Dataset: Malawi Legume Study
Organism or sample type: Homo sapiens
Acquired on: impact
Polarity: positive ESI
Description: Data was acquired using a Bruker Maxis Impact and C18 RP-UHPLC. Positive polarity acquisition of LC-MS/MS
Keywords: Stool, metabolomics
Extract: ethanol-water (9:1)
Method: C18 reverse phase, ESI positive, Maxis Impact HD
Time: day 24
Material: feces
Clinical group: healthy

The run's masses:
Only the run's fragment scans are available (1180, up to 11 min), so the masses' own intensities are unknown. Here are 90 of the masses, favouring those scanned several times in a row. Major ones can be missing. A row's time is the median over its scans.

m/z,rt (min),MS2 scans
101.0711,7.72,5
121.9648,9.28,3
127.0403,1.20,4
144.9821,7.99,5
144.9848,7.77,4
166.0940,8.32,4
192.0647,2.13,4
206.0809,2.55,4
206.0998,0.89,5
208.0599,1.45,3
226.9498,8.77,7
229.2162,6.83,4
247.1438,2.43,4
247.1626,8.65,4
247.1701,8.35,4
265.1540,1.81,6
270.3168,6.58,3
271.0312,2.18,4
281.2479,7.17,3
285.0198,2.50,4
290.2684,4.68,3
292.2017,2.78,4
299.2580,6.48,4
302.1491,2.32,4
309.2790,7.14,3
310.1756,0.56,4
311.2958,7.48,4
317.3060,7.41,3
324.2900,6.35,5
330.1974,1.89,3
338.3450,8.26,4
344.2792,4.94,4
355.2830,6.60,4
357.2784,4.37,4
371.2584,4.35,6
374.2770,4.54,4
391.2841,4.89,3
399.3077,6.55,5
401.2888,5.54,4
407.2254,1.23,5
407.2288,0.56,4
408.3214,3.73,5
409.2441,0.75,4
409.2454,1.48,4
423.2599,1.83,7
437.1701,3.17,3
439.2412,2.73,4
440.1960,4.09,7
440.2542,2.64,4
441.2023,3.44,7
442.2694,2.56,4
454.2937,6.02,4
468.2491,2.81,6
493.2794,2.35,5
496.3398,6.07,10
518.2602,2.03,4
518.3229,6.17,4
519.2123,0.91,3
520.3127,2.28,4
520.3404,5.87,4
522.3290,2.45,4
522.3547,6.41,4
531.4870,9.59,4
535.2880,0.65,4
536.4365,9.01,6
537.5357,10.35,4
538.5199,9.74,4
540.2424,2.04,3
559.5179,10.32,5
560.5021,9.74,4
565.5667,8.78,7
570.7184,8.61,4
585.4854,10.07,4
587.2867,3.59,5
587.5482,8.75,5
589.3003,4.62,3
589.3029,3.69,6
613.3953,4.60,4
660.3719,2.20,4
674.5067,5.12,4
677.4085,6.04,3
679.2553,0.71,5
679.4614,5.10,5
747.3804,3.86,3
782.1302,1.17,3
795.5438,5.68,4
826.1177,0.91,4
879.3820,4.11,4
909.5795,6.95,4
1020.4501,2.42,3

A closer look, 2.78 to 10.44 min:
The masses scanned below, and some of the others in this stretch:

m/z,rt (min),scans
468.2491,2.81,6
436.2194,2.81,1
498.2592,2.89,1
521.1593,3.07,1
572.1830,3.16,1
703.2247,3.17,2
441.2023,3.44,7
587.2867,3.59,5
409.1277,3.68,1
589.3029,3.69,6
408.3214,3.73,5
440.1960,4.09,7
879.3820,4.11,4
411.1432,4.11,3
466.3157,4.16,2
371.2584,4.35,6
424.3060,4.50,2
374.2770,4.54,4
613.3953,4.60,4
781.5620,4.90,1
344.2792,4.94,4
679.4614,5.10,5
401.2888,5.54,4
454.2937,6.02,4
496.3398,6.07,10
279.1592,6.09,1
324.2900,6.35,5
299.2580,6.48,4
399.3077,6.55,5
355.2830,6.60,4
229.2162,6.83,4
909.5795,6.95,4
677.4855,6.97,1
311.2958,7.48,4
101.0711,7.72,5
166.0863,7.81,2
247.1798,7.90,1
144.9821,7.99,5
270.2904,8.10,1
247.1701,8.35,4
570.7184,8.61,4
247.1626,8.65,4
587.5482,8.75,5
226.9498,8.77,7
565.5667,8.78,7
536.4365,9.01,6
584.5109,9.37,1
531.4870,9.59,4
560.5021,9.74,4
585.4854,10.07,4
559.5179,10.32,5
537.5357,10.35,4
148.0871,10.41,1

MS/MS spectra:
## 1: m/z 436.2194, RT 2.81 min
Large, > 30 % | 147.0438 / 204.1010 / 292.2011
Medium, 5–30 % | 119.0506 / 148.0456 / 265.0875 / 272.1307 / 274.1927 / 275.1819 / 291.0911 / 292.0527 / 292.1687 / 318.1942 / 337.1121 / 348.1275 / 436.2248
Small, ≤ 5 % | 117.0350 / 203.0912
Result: Ion formula C25H30N3O4+; adduct and structure open.
Peak assignments: 147.0438 = C9H7O2+; 204.1010 = C12H14NO2+; 265.0875 = C17H13O3+; 292.1687 = C20H22NO+; 318.1942 = C21H24N3+; 436.2248 = precursor

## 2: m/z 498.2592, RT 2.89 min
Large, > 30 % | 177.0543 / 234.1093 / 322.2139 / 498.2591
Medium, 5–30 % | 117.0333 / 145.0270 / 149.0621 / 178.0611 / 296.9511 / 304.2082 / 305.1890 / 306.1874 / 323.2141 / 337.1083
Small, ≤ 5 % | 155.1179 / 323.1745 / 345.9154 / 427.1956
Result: [M+H]+ of C27H35N3O6. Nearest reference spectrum Di-feruloyl-spermidine, COc1cc(C=CC(=O)NCCCCNCCCNC(=O)C=Cc2ccc(O)c(OC)c2)ccc1O; the fit is partial, so an isomer is as likely. Class: Benzenoids > Phenols.
Peak assignments: 177.0543 = C10H9O3+; 234.1093 = C8H16N3O5+; 305.1890 = C22H25O+; 498.2591 = precursor

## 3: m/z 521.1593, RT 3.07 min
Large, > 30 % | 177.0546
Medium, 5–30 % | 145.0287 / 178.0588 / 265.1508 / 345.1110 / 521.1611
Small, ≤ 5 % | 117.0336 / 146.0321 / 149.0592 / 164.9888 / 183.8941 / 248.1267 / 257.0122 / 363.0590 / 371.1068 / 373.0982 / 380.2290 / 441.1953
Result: C24H29N2O9S+; most likely C24H28N2O9S as [M+H]+. No structure assigned. Class: Cinnamic acids and derivatives.
Chance of each structure for C24H28N2O9S [M+H]+: COc1cc(C=CC(=O)NCCCCNC(=O)C=Cc2ccc(OS(=O)(=O)O)c(OC)c2)ccc1O (in silico) 0.14; not listed 0.86
Peak assignments: 145.0287 = C9H5O2+; 177.0546 = C10H9O3+; 521.1611 = precursor

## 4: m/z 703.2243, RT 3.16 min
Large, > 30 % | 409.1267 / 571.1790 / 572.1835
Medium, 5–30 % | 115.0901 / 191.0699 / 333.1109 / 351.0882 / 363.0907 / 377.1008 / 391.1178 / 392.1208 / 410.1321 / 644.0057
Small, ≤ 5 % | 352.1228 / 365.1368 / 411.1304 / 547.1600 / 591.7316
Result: Tentative composition C34H39O16+.
Chance of each structure for C34H38O16 [M+H]+: C=C(COC1OC(COC2OCC(O)C(O)C2O)C(O)C(O)C1O)C1Cc2c(ccc3c(=O)c4c(oc23)COc2cc(OC)c(OC)cc2-4)O1 0.19; not listed 0.81
Peak assignments: 191.0699 = C11H11O3+; 333.1109 = C21H17O4+; 351.0882 = C20H15O6+; 363.0907 = C14H19O11+; 365.1368 = C22H21O5+; 377.1008 = C22H17O6+; 391.1178 = C23H19O6+; 409.1267 = C23H21O7+; 571.1790 = C29H31O12+

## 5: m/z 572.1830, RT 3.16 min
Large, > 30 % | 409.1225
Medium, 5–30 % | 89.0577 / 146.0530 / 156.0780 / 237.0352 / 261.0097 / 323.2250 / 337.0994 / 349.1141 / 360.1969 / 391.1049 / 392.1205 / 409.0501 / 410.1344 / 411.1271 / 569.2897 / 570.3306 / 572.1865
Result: Precursor loses C6H12O6 to 392.1205.

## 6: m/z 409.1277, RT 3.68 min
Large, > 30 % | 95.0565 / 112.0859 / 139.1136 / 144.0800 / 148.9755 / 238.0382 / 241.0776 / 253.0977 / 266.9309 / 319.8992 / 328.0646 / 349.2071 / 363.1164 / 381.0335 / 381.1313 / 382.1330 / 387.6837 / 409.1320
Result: Precursor loses CO to 381.1313.

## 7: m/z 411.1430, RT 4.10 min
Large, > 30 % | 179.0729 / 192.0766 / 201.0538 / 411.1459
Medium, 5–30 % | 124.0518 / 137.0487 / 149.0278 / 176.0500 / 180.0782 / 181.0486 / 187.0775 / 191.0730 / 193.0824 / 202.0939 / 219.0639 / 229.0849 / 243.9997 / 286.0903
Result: Ion formula C23H23O7+; adduct and structure open.

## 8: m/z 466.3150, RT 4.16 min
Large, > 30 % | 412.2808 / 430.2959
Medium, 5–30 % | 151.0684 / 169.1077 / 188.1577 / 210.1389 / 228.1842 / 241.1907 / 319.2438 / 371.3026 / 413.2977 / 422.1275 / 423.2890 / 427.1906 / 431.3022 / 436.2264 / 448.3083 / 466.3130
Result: Ion formula C26H44NO6+; adduct and structure open. Class: Steroids and steroid derivatives.
Peak assignments: 319.2438 = C24H31+; 412.2808 = C23H40O6+•; 430.2959 = C26H40NO4+ (loss of 2 H2O); 448.3083 = C26H42NO5+ (loss of H2O); 466.3130 = precursor

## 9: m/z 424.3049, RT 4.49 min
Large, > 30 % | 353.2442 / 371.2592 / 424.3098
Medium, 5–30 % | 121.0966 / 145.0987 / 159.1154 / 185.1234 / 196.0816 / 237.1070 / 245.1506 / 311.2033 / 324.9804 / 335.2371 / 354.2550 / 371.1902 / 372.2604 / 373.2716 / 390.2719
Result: Ion formula C24H42NO5+; adduct and structure open. Class: Steroids and steroid derivatives.
Chance of each structure for C24H38O5 [M+NH4]+: 3-alpha-7-beta-12-keto, CC(CCC(=O)O)C1CCC2C3C(O)CC4CC(O)CCC4(C)C3CC(=O)C12C 0.26; 7-Ketodeoxycholic acid, CC(CCC(=O)O)C1CCC2C3C(=O)CC4CC(O)CCC4(C)C3CC(O)C12C 0.21; 3beta,7alpha,12alpha-Trihydroxychol-5-en-24-oic Acid, CC(CCC(=O)O)C1CCC2C3C(O)C=C4CC(O)CCC4(C)C3CC(O)C12C 0.07; 3-Dehydrocholic acid, CC(CCC(=O)O)C1CCC2C3C(O)CC4CC(=O)CCC4(C)C3CC(O)C12C 0.04; CC(CCC(=O)O)C1CCC2C3C(O)CC4CC(O)CCC4(C)C3C(=O)CC12C 0.04; not listed 0.38
Peak assignments: 335.2371 = C24H31O+; 371.2592 = C24H35O3+ (loss of 2 H2O + NH3); 424.3098 = precursor

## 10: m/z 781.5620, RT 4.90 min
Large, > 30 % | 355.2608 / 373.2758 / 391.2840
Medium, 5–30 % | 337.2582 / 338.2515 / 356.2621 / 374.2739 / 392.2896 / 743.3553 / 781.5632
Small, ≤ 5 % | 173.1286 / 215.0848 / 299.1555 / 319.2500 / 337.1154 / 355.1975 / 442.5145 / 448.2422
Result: Ion formula C48H77O8+; adduct and structure open. Class: Steroids and steroid derivatives.
Peak assignments: 337.2582 = C17H37O6+; 355.2608 = C24H35O2+; 373.2758 = C24H37O3+; 391.2840 = C24H39O4+; 781.5632 = precursor

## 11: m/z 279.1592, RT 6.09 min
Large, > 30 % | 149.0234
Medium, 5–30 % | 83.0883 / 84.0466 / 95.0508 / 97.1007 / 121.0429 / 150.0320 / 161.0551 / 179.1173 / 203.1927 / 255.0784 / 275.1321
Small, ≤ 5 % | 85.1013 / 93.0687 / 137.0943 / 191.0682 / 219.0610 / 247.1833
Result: C16H23O4+; most likely C16H22O4 as [M+H]+. No structure assigned.
Chance of each structure for C16H22O4 [M+H]+: Dibutyl phthalate, CCCCOC(=O)c1ccccc1C(=O)OCCCC 0.11; 2-O-butan-2-yl 1-O-butyl benzene-1,2-dicarboxylate, CCCCOC(=O)c1ccccc1C(=O)OC(C)CC 0.05; Octyl hydrogen phthalate, CCCCCCCCOC(=O)c1ccccc1C(=O)O 0.03; not listed 0.81
Peak assignments: 85.1013 = C6H13+; 93.0687 = C7H9+; 97.1007 = C7H13+; 149.0234 = C8H5O3+

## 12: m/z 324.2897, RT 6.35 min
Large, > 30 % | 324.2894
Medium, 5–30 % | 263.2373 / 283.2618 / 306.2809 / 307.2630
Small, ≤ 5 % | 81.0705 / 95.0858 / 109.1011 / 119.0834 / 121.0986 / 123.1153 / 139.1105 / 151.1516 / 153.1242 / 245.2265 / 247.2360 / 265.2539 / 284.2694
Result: Ion formula C20H38NO2+; adduct and structure open.
Peak assignments: 81.0705 = C6H9+; 95.0858 = C7H11+; 109.1011 = C8H13+; 139.1105 = C9H15O+; 245.2265 = C18H29+; 263.2373 = C18H31O+ (loss of C2H7NO); 265.2539 = C18H33O+ (loss of C2H5NO); 283.2618 = C18H35O2+ (loss of C2H3N); 306.2809 = C20H36NO+ (loss of H2O); 307.2630 = C20H35O2+ (loss of NH3); 324.2894 = precursor

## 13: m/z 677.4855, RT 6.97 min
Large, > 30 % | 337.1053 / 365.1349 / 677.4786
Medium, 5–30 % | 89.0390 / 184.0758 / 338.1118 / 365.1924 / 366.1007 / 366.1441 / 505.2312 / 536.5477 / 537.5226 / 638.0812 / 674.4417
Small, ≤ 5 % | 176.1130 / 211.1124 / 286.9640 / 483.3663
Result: Small ions: 89.0390 C7H5+. Tentative formulas, best first: C35H70N2O8P+ 0.08.

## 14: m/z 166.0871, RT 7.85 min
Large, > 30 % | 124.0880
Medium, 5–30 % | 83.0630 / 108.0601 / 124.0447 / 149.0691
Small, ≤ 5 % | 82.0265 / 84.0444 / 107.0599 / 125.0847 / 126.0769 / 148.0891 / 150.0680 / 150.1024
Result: Tentative formulas, best first: C9H12NO2+ 0.13.

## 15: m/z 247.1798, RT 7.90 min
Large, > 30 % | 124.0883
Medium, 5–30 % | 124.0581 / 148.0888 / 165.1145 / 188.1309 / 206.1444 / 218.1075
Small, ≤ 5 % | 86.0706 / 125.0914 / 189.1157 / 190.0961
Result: Level 2: C15H22N2O | [M+H]+ | C(CCCNCC=Cc1ccccc1)NC(C)=O.
Peak assignments: 148.0888 = C10H12O+•

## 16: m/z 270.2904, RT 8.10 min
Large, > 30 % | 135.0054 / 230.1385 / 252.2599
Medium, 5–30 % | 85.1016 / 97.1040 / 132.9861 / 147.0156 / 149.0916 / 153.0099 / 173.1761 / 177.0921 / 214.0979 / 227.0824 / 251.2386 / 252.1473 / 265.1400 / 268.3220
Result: Small ions: 85.1016 C6H13+.

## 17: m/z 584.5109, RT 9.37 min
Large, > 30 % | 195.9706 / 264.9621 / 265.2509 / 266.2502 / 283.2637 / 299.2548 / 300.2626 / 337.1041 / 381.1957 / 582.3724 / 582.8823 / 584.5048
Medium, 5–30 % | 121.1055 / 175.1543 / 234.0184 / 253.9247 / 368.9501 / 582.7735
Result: Not annotated.

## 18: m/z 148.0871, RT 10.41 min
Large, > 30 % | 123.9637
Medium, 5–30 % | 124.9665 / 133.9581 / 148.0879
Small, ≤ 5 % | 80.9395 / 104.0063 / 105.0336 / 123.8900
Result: Reads as inorganic or metal-containing ion.

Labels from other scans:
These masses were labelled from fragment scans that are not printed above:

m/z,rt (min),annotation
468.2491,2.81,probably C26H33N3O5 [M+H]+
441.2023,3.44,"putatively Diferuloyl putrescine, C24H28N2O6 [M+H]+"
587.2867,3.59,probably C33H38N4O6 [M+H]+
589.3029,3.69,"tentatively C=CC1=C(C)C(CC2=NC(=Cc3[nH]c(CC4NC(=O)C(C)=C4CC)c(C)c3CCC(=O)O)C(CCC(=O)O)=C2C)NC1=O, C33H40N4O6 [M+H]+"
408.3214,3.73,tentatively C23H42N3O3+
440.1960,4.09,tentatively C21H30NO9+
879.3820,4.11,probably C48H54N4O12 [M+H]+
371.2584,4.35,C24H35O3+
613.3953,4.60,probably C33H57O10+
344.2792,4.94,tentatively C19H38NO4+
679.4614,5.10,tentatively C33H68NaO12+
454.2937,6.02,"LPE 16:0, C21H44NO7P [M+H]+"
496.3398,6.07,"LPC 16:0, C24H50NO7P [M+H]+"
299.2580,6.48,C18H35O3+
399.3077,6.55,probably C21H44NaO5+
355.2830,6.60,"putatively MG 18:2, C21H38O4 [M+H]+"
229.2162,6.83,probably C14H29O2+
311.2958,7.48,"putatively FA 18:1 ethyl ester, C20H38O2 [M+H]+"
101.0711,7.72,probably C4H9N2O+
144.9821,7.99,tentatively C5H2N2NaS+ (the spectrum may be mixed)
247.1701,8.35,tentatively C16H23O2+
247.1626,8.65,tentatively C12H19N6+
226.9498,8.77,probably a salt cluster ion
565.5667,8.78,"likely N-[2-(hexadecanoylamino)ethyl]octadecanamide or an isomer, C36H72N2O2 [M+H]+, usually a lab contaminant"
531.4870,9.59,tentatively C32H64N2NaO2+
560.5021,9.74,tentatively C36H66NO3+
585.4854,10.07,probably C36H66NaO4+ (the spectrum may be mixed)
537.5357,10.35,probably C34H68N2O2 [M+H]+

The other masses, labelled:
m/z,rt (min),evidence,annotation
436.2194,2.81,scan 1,C25H30N3O4+
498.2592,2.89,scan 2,"tentatively Di-feruloyl-spermidine or an isomer, C27H35N3O6 [M+H]+"
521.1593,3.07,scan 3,probably C24H28N2O9S [M+H]+
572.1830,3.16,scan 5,unknown
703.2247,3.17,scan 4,tentatively C34H39O16+
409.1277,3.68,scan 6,unknown
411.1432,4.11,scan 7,probably C23H23O7+
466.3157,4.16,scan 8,C26H44NO6+
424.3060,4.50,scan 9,C24H42NO5+
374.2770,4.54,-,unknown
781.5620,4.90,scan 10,C48H77O8+
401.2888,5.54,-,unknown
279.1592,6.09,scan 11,probably C16H22O4 [M+H]+
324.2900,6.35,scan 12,C20H38NO2+
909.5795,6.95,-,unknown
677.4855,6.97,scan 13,unknown
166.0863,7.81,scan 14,unknown
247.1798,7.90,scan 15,"putatively CC(=O)NCCCCNCC=Cc1ccccc1, C15H22N2O [M+H]+"
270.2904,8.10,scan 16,unknown
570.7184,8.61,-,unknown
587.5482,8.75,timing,"probably [M+Na]+ of the molecule that gives 565.5667 (likely N-[2-(hexadecanoylamino)ethyl]octadecanamide or an isomer), usually a lab contaminant"
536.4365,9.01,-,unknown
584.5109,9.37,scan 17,unknown
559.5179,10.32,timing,probably [M+Na]+ of the molecule that gives 537.5357 (C34H68N2O2)
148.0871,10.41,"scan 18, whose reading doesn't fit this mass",unknown

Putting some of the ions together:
- At 8.78 min, 2 masses probably come from one molecule, likely N-[2-(hexadecanoylamino)ethyl]octadecanamide or an isomer (C36H72N2O2), usually a lab contaminant: 565.5667 [M+H]+ and 587.5482 [M+Na]+.
- At 10.35 min, 2 masses probably come from one molecule, C34H68N2O2: 537.5357 [M+H]+ and 559.5179 [M+Na]+.